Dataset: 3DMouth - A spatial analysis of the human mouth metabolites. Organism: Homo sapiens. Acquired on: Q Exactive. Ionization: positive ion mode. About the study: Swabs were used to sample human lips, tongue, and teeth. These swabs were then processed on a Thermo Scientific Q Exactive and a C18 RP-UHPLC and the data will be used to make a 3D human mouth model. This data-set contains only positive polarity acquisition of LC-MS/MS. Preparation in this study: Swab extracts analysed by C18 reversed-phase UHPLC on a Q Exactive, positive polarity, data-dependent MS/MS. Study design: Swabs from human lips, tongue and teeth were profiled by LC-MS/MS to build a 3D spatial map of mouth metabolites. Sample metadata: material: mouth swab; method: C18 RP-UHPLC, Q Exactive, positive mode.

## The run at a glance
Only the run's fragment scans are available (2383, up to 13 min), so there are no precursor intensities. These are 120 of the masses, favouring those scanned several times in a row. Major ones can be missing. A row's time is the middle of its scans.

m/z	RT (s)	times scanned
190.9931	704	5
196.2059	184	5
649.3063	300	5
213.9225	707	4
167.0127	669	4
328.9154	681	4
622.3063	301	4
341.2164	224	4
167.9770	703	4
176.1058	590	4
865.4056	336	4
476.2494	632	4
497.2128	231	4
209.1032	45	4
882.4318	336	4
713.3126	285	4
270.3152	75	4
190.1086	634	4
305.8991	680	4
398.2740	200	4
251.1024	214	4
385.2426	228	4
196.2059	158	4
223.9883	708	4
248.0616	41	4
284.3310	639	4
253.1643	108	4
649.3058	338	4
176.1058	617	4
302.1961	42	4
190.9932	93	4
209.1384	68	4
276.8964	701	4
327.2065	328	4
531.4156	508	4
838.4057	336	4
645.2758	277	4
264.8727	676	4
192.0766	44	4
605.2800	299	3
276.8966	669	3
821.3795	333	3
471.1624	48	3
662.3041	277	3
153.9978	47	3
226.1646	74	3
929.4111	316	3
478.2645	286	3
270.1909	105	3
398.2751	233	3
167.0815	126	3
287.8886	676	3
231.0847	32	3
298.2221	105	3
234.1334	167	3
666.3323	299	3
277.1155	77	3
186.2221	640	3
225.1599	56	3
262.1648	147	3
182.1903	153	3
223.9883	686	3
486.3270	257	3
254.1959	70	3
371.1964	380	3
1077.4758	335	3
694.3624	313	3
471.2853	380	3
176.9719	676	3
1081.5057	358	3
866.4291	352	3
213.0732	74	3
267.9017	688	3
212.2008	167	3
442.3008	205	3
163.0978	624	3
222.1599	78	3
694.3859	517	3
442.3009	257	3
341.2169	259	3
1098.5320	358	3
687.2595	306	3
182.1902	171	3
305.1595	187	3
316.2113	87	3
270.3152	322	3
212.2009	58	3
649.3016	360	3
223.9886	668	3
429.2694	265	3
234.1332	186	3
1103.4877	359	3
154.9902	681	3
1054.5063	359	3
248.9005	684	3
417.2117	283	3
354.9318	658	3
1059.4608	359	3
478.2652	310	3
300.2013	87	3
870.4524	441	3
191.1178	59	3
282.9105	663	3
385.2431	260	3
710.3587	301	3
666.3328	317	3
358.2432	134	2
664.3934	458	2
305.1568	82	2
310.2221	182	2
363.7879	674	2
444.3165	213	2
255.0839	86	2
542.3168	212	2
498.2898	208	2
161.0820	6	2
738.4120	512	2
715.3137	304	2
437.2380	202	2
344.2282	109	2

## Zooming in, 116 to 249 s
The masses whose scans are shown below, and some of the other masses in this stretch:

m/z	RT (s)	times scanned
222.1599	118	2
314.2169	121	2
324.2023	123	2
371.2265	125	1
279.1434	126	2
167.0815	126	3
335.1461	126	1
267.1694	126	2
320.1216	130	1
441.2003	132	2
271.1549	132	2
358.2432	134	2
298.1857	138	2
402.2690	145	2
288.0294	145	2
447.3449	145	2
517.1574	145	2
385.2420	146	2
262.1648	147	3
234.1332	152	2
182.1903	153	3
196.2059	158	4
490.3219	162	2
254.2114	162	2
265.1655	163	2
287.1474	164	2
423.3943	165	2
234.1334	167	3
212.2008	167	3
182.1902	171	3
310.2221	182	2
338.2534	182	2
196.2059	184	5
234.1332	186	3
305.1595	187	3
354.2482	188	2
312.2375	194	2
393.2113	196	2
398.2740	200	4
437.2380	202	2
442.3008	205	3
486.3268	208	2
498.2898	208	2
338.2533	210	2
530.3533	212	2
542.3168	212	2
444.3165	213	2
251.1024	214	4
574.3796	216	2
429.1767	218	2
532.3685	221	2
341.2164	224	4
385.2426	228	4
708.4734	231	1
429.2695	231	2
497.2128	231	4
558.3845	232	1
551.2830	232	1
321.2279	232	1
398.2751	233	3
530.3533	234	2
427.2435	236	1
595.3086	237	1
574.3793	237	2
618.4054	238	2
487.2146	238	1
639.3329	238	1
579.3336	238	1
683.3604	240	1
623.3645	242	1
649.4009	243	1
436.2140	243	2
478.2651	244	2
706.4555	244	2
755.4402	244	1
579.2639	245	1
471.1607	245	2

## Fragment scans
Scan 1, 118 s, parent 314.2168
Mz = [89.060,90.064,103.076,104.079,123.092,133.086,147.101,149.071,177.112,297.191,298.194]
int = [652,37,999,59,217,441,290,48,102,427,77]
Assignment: C13H32NO7+; most likely C13H28O7 as [M+NH4]+. No structure assigned. Likely class: Organooxygen compounds.
Assigned peaks:
89.060: C4H9O2+
103.076: C5H11O2+
147.101: C7H15O3+
297.191: C13H29O7+ (loss of NH3)
Candidates for C13H28O7 [M+NH4]+, with the chance of each:
hexaethylene glycol monomethyl ether, COCCOCCOCCOCCOCCOCCO, p=0.50
other, p=0.50

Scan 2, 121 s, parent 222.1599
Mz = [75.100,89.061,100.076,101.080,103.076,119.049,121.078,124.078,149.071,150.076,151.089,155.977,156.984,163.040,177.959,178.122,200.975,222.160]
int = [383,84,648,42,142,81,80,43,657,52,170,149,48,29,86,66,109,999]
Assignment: C12H20N3O+; most likely C12H19N3O as [M+H]+. No structure assigned. Likely class: Benzene and substituted derivatives.
Assigned peaks:
100.076: C5H10NO+
119.049: C8H7O+
121.078: C7H9N2+
124.078: C7H10NO+ (loss of C5H10N2)
149.071: C8H9N2O+ (loss of C4H11N)
151.089: C8H11N2O+ (loss of C4H9N)
178.122: C11H16NO+ (loss of CH4N2)
222.160: C12H20N3O+ precursor
Candidates for C12H19N3O [M+H]+, with the chance of each:
3-(3-amino-4-methylphenyl)-1,1-diethylurea, CCN(CC)C(=O)Nc1ccc(C)c(N)c1, p=0.12
3-(3-amino-2-methylphenyl)-1,1-diethylurea, CCN(CC)C(=O)Nc1cccc(N)c1C, p=0.11
3-(5-amino-2-methylphenyl)-1,1-diethylurea, CCN(CC)C(=O)Nc1cc(N)ccc1C, p=0.08
other, p=0.69

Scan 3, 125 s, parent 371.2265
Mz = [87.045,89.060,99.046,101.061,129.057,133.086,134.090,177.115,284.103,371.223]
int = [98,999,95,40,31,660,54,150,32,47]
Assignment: [M+H]+ of C16H34O9: Octaethylene glycol, OCCOCCOCCOCCOCCOCCOCCOCCO. Likely class: Organooxygen compounds.
Assigned peaks:
87.045: C4H7O2+
89.060: C4H9O2+ (piece *CCOCCO)
99.046: C5H7O2+
177.115: C8H17O4+ (piece *CCOCCOCCOCCO)
Candidates for C16H34O9 [M+H]+, with the chance of each:
Octaethylene glycol, OCCOCCOCCOCCOCCOCCOCCOCCO, p=0.91
other, p=0.09

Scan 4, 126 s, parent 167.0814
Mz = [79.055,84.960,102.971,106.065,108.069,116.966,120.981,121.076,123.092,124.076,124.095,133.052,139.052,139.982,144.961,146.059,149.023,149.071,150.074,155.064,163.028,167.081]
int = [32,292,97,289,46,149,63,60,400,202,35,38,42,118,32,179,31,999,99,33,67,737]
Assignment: C8H11N2O2+; most likely C8H10N2O2 as [M+H]+. No structure assigned.
Assigned peaks:
106.065: C7H8N+ (loss of CH3NO2)
121.076: C7H9N2+ (loss of CH2O2)
123.092: C7H11N2+ (loss of CO2)
124.076: C7H10NO+ (loss of HNCO)
139.052: C6H7N2O2+ (loss of C2H4)
149.071: C8H9N2O+ (loss of H2O)
167.081: C8H11N2O2+ precursor

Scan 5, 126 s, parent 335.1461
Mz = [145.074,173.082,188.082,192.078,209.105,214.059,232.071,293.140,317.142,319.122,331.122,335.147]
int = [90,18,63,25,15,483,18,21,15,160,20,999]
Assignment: Comes out with scan 1, and the two masses fit one molecule, C13H28O7, as [M+NH4]+ there and [M+K]+ here. So this ion is probably C13H28KO7+.

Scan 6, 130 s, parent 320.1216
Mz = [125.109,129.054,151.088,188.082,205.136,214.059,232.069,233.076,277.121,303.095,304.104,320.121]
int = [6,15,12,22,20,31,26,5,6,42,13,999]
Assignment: C13H19N3NaO5+; most likely C13H19N3O5 as [M+Na]+. No structure assigned. Likely class: Benzene and substituted derivatives.
Assigned peaks:
125.109: C7H13N2+
151.088: C8H11N2O+
205.136: C12H17N2O+
214.059: C9H9N3NaO2+
232.069: C9H11N3NaO3+ (loss of C4H8O2)
303.095: C13H16N2NaO5+ (loss of NH3)
320.121: C13H19N3NaO5+ precursor

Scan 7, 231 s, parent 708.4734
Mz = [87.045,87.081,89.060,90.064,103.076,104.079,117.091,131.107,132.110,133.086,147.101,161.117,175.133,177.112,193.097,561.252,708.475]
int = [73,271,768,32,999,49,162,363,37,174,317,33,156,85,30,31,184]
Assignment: C32H70NO15+; most likely C32H66O15 as [M+NH4]+. No structure assigned. Likely class: Organooxygen compounds.
Assigned peaks:
87.045: C4H7O2+
87.081: C5H11O+
89.060: C4H9O2+
103.076: C5H11O2+
117.091: C6H13O2+
131.107: C7H15O2+
147.101: C7H15O3+
175.133: C9H19O3+
177.112: C8H17O4+
708.475: C32H70NO15+ precursor

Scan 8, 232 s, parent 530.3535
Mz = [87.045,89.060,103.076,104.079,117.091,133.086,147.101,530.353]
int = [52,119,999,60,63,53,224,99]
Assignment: [M+NH4]+ of C24H48O11; best candidate, uncertain: C=CCOCCOCCOCCOCCOCCOCCOCCOCCOCCOCCOC. Likely class: Organooxygen compounds.
Assigned peaks:
87.045: C4H7O2+
89.060: C4H9O2+
103.076: C5H11O2+
117.091: C6H13O2+
147.101: C7H15O3+
530.353: C24H52NO11+ precursor
Candidates for C24H48O11 [M+NH4]+, with the chance of each:
C=CCOCCOCCOCCOCCOCCOCCOCCOCCOCCOCCOC, p=0.55
C=COCCCOCCOCCOCCOCCOCCOCCOCCOCCOCCOC, p=0.03
other, p=0.42

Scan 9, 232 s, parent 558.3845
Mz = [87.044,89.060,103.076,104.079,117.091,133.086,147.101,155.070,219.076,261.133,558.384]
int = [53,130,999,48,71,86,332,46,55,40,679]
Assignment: C26H56NO11+; most likely C26H52O11 as [M+NH4]+. No structure assigned.
Assigned peaks:
87.044: C4H7O2+
89.060: C4H9O2+
103.076: C5H11O2+
117.091: C6H13O2+
147.101: C7H15O3+
261.133: C12H21O6+
558.384: C26H56NO11+ precursor
Candidates, with the chance of each:
COCCOCCOCCOCCOCCOCCOCCOCCOCCCCC(=O)OC(C)(C)C as [M+NH4]+ (in silico), p=0.08
CCCNCCOCCOCCOCCOCCOCCOCCOCCOCCOCCOCCOC as [M+H]+, p=0.07
COCCOCCOCCOCCOCCOCCOCCOCCOC(C)C(=O)OC(C)CC(C)C as [M+NH4]+, p=0.03
other, p=0.82

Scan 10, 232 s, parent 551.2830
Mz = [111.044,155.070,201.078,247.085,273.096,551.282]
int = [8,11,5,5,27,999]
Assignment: Appears at about the same time as scan 8, and the two masses fit one molecule, C24H48O11, as [M+NH4]+ there and [M+K]+ here. So this ion is probably C24H48KO11+.
Assigned peaks:
111.044: C6H7O2+
201.078: C9H13O5+
273.096: C12H17O7+
551.282: C24H48KO11+ precursor

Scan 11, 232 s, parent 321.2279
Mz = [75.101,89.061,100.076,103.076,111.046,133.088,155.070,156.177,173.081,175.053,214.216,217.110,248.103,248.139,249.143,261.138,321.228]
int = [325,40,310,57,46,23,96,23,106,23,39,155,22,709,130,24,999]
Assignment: [M+H]+ of C17H28N4O2; a weak lead is CCN(CC)C(=O)Nc1ccc(C)c(NC(=O)N(CC)CC)c1 or something close to it.
Assigned peaks:
100.076: C5H10NO+
103.076: C5H11O2+
111.046: C6H7O2+
248.139: C13H18N3O2+ (loss of C4H11N)
321.228: C17H29N4O2+ precursor
Candidates for C17H28N4O2 [M+H]+, with the chance of each:
CCN(CC)C(=O)Nc1ccc(C)c(NC(=O)N(CC)CC)c1, p=0.31
CCN(CC)C(=O)Nc1cccc(NC(=O)N(CC)CC)c1C, p=0.04
other, p=0.65

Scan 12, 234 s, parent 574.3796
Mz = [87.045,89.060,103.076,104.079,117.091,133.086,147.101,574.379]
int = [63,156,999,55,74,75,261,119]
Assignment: [M+NH4]+ of C26H52O12; best candidate, uncertain: C=CCOCCOCCOCCOCCOCCOCCOCCOCCOCCOCCOCCOC. Likely class: Organooxygen compounds.
Assigned peaks:
87.045: C4H7O2+
89.060: C4H9O2+
103.076: C5H11O2+
117.091: C6H13O2+
147.101: C7H15O3+
574.379: C26H56NO12+ precursor
Candidates for C26H52O12 [M+NH4]+, with the chance of each:
C=CCOCCOCCOCCOCCOCCOCCOCCOCCOCCOCCOCCOC, p=0.50
COCCOCCOCCOCCOCCOCCOCCOCCOCCOCCOC1CCCCO1, p=0.06
COCCOCCOCCOCCOCCOCCOCCOCCOCCOCCC(=O)OC(C)(C)C, p=0.05
other, p=0.39

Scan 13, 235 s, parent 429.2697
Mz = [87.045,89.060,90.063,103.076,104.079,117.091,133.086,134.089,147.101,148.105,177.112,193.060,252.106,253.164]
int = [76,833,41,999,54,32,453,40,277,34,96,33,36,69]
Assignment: [M+H]+ of C19H40O10, probably nonaethylene glycol monomethyl ether, COCCOCCOCCOCCOCCOCCOCCOCCOCCO.
Assigned peaks:
87.045: C4H7O2+
89.060: C4H9O2+
103.076: C5H11O2+ (piece *CCOCCOC)
147.101: C7H15O3+ (piece *CCOCCOCCOC)
177.112: C8H17O4+
253.164: C11H25O6+
Candidates for C19H40O10 [M+H]+, with the chance of each:
nonaethylene glycol monomethyl ether, COCCOCCOCCOCCOCCOCCOCCOCCOCCO, p=0.76
other, p=0.24

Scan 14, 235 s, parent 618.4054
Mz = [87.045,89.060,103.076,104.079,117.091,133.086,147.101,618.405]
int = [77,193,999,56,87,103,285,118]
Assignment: [M+NH4]+ of C28H56O13; best candidate, uncertain: C=CCOCCOCCOCCOCCOCCOCCOCCOCCOCCOCCOCCOCCOC. Likely class: Organooxygen compounds.
Assigned peaks:
87.045: C4H7O2+
89.060: C4H9O2+
103.076: C5H11O2+
117.091: C6H13O2+
147.101: C7H15O3+
618.405: C28H60NO13+ precursor
Candidates for C28H56O13 [M+NH4]+, with the chance of each:
C=CCOCCOCCOCCOCCOCCOCCOCCOCCOCCOCCOCCOCCOC, p=0.57
COCCOCCOCCOCCOCCOCCOCCOCCOCCOCCOCCOC1CCCCO1, p=0.05
C=COCCCOCCOCCOCCOCCOCCOCCOCCOCCOCCOCCOCCOC, p=0.03
other, p=0.35

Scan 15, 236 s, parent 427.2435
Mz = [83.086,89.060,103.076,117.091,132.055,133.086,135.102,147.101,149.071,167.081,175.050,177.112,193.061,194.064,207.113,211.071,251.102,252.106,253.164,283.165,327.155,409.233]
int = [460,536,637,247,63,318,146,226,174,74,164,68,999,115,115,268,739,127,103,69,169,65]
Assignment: Tentative composition C21H35N2O7+.
Assigned peaks:
83.086: C6H11+
89.060: C4H9O2+
103.076: C5H11O2+
117.091: C6H13O2+
135.102: C6H15O3+
147.101: C7H15O3+
149.071: C8H9N2O+
167.081: C8H11N2O2+
175.050: C9H7N2O2+
177.112: C8H17O4+
193.061: C9H9N2O3+
207.113: C11H15N2O2+
211.071: C9H11N2O4+
251.102: C12H15N2O4+
253.164: C11H25O6+
283.165: C14H23N2O4+
327.155: C15H23N2O6+
409.233: C21H33N2O6+ (loss of H2O)

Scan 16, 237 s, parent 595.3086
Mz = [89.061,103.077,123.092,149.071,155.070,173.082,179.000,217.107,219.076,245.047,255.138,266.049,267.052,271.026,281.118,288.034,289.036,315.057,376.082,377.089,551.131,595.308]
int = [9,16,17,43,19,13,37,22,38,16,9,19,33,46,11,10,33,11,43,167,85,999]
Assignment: Appears at about the same time as scan 12, and the two masses fit one molecule, C26H52O12, as [M+NH4]+ there and [M+K]+ here. The ion is then C26H52KO12+.

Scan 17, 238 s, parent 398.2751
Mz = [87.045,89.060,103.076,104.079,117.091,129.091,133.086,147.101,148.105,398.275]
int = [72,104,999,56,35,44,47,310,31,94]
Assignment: [M+NH4]+ of C18H36O8; best candidate, uncertain: C=CCOCCOCCOCCOCCOCCOCCOCCOC. Likely class: Organooxygen compounds.
Assigned peaks:
87.045: C4H7O2+
89.060: C4H9O2+
103.076: C5H11O2+
129.091: C7H13O2+
147.101: C7H15O3+
398.275: C18H40NO8+ precursor
Candidates for C18H36O8 [M+NH4]+, with the chance of each:
C=CCOCCOCCOCCOCCOCCOCCOCCOC, p=0.68
other, p=0.32

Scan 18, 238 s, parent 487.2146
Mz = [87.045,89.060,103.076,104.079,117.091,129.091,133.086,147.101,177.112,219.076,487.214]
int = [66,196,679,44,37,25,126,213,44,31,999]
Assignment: C21H36NaO11+; most likely C21H36O11 as [M+Na]+. No structure assigned. This ion alone may not settle the call.
Assigned peaks:
87.045: C4H7O2+
89.060: C4H9O2+
103.076: C5H11O2+
117.091: C6H13O2+
147.101: C7H15O3+
177.112: C8H17O4+
487.214: C21H36NaO11+ precursor

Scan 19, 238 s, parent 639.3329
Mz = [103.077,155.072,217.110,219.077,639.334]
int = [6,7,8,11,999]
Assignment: Elutes with scan 14, and together they fit one molecule, C28H56O13, as [M+NH4]+ there and [M+K]+ here. So this ion is probably C28H56KO13+.
Assigned peaks:
103.077: C5H11O2+
217.110: C10H17O5+
219.077: C11H16KO2+
639.334: C28H56KO13+ precursor

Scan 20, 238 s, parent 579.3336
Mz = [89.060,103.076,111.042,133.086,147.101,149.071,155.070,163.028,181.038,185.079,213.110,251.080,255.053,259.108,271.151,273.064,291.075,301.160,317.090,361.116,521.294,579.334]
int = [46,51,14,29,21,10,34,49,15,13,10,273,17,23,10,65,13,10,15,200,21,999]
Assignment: Comes out with scan 12, and together they fit one molecule, C26H52O12, as [M+NH4]+ there and [M+Na]+ here. The ion is then C26H52NaO12+.
Assigned peaks:
89.060: C4H9O2+
103.076: C5H11O2+
111.042: C4H8NaO2+
147.101: C7H15O3+
185.079: C7H14NaO4+
251.080: C9H15O8+
255.053: C11H11O7+
273.064: C11H13O8+
291.075: C11H15O9+
579.334: C26H52NaO12+ precursor
Candidates for C26H52O12 [M+Na]+, with the chance of each:
C=CCOCCOCCOCCOCCOCCOCCOCCOCCOCCOCCOCCOC, p=0.12
other, p=0.88

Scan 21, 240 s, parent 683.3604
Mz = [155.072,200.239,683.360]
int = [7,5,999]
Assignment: C30H60KO14+; most likely C30H60O14 as [M+K]+. No structure assigned. This ion alone may not settle the call.

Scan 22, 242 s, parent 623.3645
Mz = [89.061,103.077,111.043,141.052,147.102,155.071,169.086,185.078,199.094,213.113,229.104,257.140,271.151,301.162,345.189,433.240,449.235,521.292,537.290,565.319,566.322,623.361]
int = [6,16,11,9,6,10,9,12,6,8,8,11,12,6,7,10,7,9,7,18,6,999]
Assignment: Elutes with scan 14, and together they fit one molecule, C28H56O13, as [M+NH4]+ there and [M+Na]+ here. That would make the ion C28H56NaO13+.
Assigned peaks:
89.061: C4H9O2+
103.077: C5H11O2+
141.052: C5H10NaO3+
147.102: C7H15O3+
185.078: C7H14NaO4+
199.094: C8H16NaO4+
345.189: C15H30NaO7+
433.240: C19H38NaO9+
449.235: C19H38NaO10+
623.361: C28H56NaO13+ precursor
Candidates for C28H56O13 [M+Na]+, with the chance of each:
C=CCOCCOCCOCCOCCOCCOCCOCCOCCOCCOCCOCCOCCOC, p=0.18
other, p=0.82

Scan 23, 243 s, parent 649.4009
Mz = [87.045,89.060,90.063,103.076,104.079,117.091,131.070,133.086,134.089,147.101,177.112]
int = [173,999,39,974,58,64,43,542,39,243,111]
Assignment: [M+H]+ of C29H60O15; best candidate, uncertain: COCCOCCOCCOCCOCCOCCOCCOCCOCCOCCOCCOCCOCCOCCO.
Assigned peaks:
87.045: C4H7O2+
89.060: C4H9O2+
103.076: C5H11O2+
117.091: C6H13O2+
131.070: C6H11O3+
147.101: C7H15O3+
177.112: C8H17O4+
Candidates for C29H60O15 [M+H]+, with the chance of each:
COCCOCCOCCOCCOCCOCCOCCOCCOCCOCCOCCOCCOCCOCCO, p=0.56
other, p=0.44

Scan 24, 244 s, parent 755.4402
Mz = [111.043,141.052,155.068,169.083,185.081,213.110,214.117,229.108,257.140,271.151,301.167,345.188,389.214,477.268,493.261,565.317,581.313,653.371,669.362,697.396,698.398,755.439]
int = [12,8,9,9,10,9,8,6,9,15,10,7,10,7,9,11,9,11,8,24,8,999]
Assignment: C34H68NaO16+; most likely C34H68O16 as [M+Na]+. No structure assigned.
Assigned peaks:
141.052: C5H10NaO3+
169.083: C7H14NaO3+
213.110: C9H18NaO4+
301.167: C15H25O6+
477.268: C21H42NaO10+
493.261: C21H42NaO11+
565.317: C25H50NaO12+
581.313: C25H50NaO13+
669.362: C29H58NaO15+ (loss of C5H10O)
755.439: C34H68NaO16+ precursor
Candidates for C34H68O16 [M+Na]+, with the chance of each:
C=CCOCCOCCOCCOCCOCCOCCOCCOCCOCCOCCOCCOCCOCCOCCOCCOC, p=0.41
C=COCCCOCCOCCOCCOCCOCCOCCOCCOCCOCCOCCOCCOCCOCCOCCOC, p=0.03
other, p=0.56

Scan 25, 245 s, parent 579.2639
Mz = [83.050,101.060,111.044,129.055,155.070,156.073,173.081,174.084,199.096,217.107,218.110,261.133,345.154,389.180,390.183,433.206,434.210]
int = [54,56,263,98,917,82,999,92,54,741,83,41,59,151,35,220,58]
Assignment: C26H43O14+; most likely C26H42O14 as [M+H]+. No structure assigned.
Assigned peaks:
83.050: C5H7O+
101.060: C5H9O2+
111.044: C6H7O2+
129.055: C6H9O3+
173.081: C8H13O4+
199.096: C10H15O4+
217.107: C10H17O5+
261.133: C12H21O6+
345.154: C16H25O8+
389.180: C18H29O9+
433.206: C20H33O10+
Candidates for C26H42O14 [M+H]+, with the chance of each:
O=C(O)CCCCC(=O)OCCOCCOC(=O)CCCCC(=O)OCCOCCOC(=O)CCCCC(=O)O (in silico), p=0.18
other, p=0.82

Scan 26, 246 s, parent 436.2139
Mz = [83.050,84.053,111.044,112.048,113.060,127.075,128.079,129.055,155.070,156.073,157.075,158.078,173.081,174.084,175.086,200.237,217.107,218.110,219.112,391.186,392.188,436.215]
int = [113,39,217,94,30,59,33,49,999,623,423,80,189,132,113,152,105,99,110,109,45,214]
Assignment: Probably not a sample metabolite as such: magnesium adduct ion, MgC16H34N3O9+.

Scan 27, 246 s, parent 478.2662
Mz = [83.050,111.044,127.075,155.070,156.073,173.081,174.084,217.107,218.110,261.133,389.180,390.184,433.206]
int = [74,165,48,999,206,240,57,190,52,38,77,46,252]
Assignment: Tentative composition C22H40NO10+. This scan alone may not settle the call.
Assigned peaks:
83.050: C5H7O+
111.044: C6H7O2+
127.075: C7H11O2+
173.081: C8H13O4+
217.107: C10H17O5+
389.180: C18H29O9+ (loss of C4H11NO)
433.206: C20H33O10+ (loss of C2H7N)

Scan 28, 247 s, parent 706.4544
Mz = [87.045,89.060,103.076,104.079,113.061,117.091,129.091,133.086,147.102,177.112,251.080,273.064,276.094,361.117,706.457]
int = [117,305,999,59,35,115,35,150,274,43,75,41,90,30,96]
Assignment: Tentative composition C32H68NO15+.
Assigned peaks:
87.045: C4H7O2+
89.060: C4H9O2+
103.076: C5H11O2+
117.091: C6H13O2+
147.102: C7H15O3+
177.112: C8H17O4+
276.094: C7H18NO10+
706.457: C32H68NO15+ precursor

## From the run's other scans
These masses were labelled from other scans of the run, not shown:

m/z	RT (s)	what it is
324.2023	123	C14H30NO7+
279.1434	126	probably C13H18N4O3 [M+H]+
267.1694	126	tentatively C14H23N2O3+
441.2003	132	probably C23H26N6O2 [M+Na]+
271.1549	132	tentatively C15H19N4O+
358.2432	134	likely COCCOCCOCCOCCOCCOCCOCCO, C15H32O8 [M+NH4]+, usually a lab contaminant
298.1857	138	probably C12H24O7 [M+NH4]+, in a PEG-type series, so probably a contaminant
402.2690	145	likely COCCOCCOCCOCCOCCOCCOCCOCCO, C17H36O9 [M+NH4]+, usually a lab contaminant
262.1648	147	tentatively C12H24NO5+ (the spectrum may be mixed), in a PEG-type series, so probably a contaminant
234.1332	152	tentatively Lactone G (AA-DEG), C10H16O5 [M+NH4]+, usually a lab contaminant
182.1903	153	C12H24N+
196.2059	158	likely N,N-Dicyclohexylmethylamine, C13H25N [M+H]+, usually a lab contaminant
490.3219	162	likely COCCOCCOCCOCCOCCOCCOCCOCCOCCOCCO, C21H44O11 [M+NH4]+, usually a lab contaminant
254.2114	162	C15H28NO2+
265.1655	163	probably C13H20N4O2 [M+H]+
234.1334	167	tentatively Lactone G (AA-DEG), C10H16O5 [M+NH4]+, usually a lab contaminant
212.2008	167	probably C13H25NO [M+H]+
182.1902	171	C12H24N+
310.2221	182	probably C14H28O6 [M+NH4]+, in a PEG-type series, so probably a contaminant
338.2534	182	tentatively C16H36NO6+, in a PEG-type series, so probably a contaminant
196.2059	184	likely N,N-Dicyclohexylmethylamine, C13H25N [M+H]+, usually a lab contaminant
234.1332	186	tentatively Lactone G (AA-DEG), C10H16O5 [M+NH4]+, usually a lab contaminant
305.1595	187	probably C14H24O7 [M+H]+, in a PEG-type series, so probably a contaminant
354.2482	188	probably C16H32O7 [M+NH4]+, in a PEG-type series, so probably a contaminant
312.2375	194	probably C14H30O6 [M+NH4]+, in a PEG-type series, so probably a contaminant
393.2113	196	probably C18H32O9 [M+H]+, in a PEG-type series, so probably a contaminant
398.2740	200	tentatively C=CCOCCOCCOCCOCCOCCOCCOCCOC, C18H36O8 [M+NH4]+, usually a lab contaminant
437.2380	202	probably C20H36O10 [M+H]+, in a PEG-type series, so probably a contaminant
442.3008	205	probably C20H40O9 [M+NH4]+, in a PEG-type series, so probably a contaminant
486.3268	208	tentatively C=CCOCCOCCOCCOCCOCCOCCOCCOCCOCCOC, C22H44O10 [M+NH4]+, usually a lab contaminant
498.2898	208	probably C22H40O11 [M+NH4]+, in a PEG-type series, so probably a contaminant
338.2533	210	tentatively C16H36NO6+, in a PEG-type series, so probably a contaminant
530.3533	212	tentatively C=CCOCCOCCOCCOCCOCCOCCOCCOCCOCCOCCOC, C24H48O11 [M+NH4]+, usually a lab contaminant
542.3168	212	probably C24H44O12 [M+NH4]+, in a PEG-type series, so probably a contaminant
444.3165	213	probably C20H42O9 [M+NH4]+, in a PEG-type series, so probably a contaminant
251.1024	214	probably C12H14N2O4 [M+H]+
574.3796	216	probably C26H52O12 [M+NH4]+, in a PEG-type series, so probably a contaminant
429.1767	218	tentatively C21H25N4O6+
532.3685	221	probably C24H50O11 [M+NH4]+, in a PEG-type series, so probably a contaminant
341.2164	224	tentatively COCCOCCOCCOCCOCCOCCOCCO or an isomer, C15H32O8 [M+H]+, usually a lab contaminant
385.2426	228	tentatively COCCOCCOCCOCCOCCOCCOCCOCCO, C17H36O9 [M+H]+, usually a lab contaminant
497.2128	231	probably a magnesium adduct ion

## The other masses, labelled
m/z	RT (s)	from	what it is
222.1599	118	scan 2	probably C12H19N3O [M+H]+
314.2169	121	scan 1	probably C13H28O7 [M+NH4]+, in a PEG-type series, so probably a contaminant
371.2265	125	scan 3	Octaethylene glycol, C16H34O9 [M+H]+, usually a lab contaminant
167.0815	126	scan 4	probably C8H10N2O2 [M+H]+
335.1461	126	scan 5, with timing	probably [M+K]+ of the molecule that gives 314.2169 (C13H28O7), in a PEG-type series, so probably a contaminant
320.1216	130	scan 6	probably C13H19N3O5 [M+Na]+
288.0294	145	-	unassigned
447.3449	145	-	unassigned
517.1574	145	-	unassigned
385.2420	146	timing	probably [M+H]+ of the molecule that gives 402.2690 (likely COCCOCCOCCOCCOCCOCCOCCOCCO), usually a lab contaminant
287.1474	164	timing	probably [M+Na]+ of the molecule that gives 265.1655 (C13H20N4O2)
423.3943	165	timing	probably [2M+H]+ of the molecule that gives 212.2008 (C13H25NO)
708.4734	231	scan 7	probably C32H66O15 [M+NH4]+, in a PEG-type series, so probably a contaminant
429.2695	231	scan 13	likely nonaethylene glycol monomethyl ether, C19H40O10 [M+H]+, usually a lab contaminant
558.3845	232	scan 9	probably C26H52O11 [M+NH4]+, in a PEG-type series, so probably a contaminant
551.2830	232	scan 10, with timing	probably [M+K]+ of the molecule that gives 530.3533 (tentatively C=CCOCCOCCOCCOCCOCCOCCOCCOCCOCCOCCOC), usually a lab contaminant
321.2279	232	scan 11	tentatively CCN(CC)C(=O)Nc1ccc(C)c(NC(=O)N(CC)CC)c1 or an isomer, C17H28N4O2 [M+H]+
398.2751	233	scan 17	tentatively C=CCOCCOCCOCCOCCOCCOCCOCCOC, C18H36O8 [M+NH4]+, usually a lab contaminant
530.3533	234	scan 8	tentatively C=CCOCCOCCOCCOCCOCCOCCOCCOCCOCCOCCOC, C24H48O11 [M+NH4]+, usually a lab contaminant
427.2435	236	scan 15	tentatively C21H35N2O7+
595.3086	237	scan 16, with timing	probably [M+K]+ of the molecule that gives 574.3793 (tentatively C=CCOCCOCCOCCOCCOCCOCCOCCOCCOCCOCCOCCOC), usually a lab contaminant
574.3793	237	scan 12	tentatively C=CCOCCOCCOCCOCCOCCOCCOCCOCCOCCOCCOCCOC, C26H52O12 [M+NH4]+, usually a lab contaminant
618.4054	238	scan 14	tentatively C=CCOCCOCCOCCOCCOCCOCCOCCOCCOCCOCCOCCOCCOC, C28H56O13 [M+NH4]+, usually a lab contaminant
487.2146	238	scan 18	probably C21H36O11 [M+Na]+
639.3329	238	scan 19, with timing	probably [M+K]+ of the molecule that gives 618.4054 (tentatively C=CCOCCOCCOCCOCCOCCOCCOCCOCCOCCOCCOCCOCCOC), usually a lab contaminant
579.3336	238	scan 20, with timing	probably [M+Na]+ of the molecule that gives 574.3793 (tentatively C=CCOCCOCCOCCOCCOCCOCCOCCOCCOCCOCCOCCOC), usually a lab contaminant
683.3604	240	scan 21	probably C30H60O14 [M+K]+, in a PEG-type series, so probably a contaminant
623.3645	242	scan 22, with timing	probably [M+Na]+ of the molecule that gives 618.4054 (tentatively C=CCOCCOCCOCCOCCOCCOCCOCCOCCOCCOCCOCCOCCOC), usually a lab contaminant
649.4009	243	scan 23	tentatively COCCOCCOCCOCCOCCOCCOCCOCCOCCOCCOCCOCCOCCOCCO, C29H60O15 [M+H]+, usually a lab contaminant
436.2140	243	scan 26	probably a magnesium adduct ion
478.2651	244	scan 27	tentatively C22H40NO10+
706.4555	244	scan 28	tentatively C32H68NO15+, in a PEG-type series, so probably a contaminant
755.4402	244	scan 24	probably C34H68O16 [M+Na]+
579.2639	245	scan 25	probably C26H42O14 [M+H]+
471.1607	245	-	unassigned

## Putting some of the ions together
- At 121 s, 2 masses probably come from one molecule, C13H28O7, in a PEG-type series, so probably a contaminant: 314.2169 [M+NH4]+ and 335.1461 [M+K]+.
- At 145 s, 2 masses probably come from one molecule, likely COCCOCCOCCOCCOCCOCCOCCOCCO (C17H36O9), usually a lab contaminant: 402.2690 [M+NH4]+ and 385.2420 [M+H]+.
- At 163 s, 2 masses probably come from one molecule, C13H20N4O2: 265.1655 [M+H]+ and 287.1474 [M+Na]+.
- At 167 s, 2 masses probably come from one molecule, C13H25NO: 212.2008 [M+H]+ and 423.3943 [2M+H]+.
- At 234 s, 2 masses probably come from one molecule, tentatively C=CCOCCOCCOCCOCCOCCOCCOCCOCCOCCOCCOC (C24H48O11), usually a lab contaminant: 530.3533 [M+NH4]+ and 551.2830 [M+K]+.
- At 237 s, 3 masses probably come from one molecule, tentatively C=CCOCCOCCOCCOCCOCCOCCOCCOCCOCCOCCOCCOC (C26H52O12), usually a lab contaminant: 574.3793 [M+NH4]+, 579.3336 [M+Na]+ and 595.3086 [M+K]+.
- At 238 s, 3 masses probably come from one molecule, tentatively C=CCOCCOCCOCCOCCOCCOCCOCCOCCOCCOCCOCCOCCOC (C28H56O13), usually a lab contaminant: 618.4054 [M+NH4]+, 623.3645 [M+Na]+ and 639.3329 [M+K]+.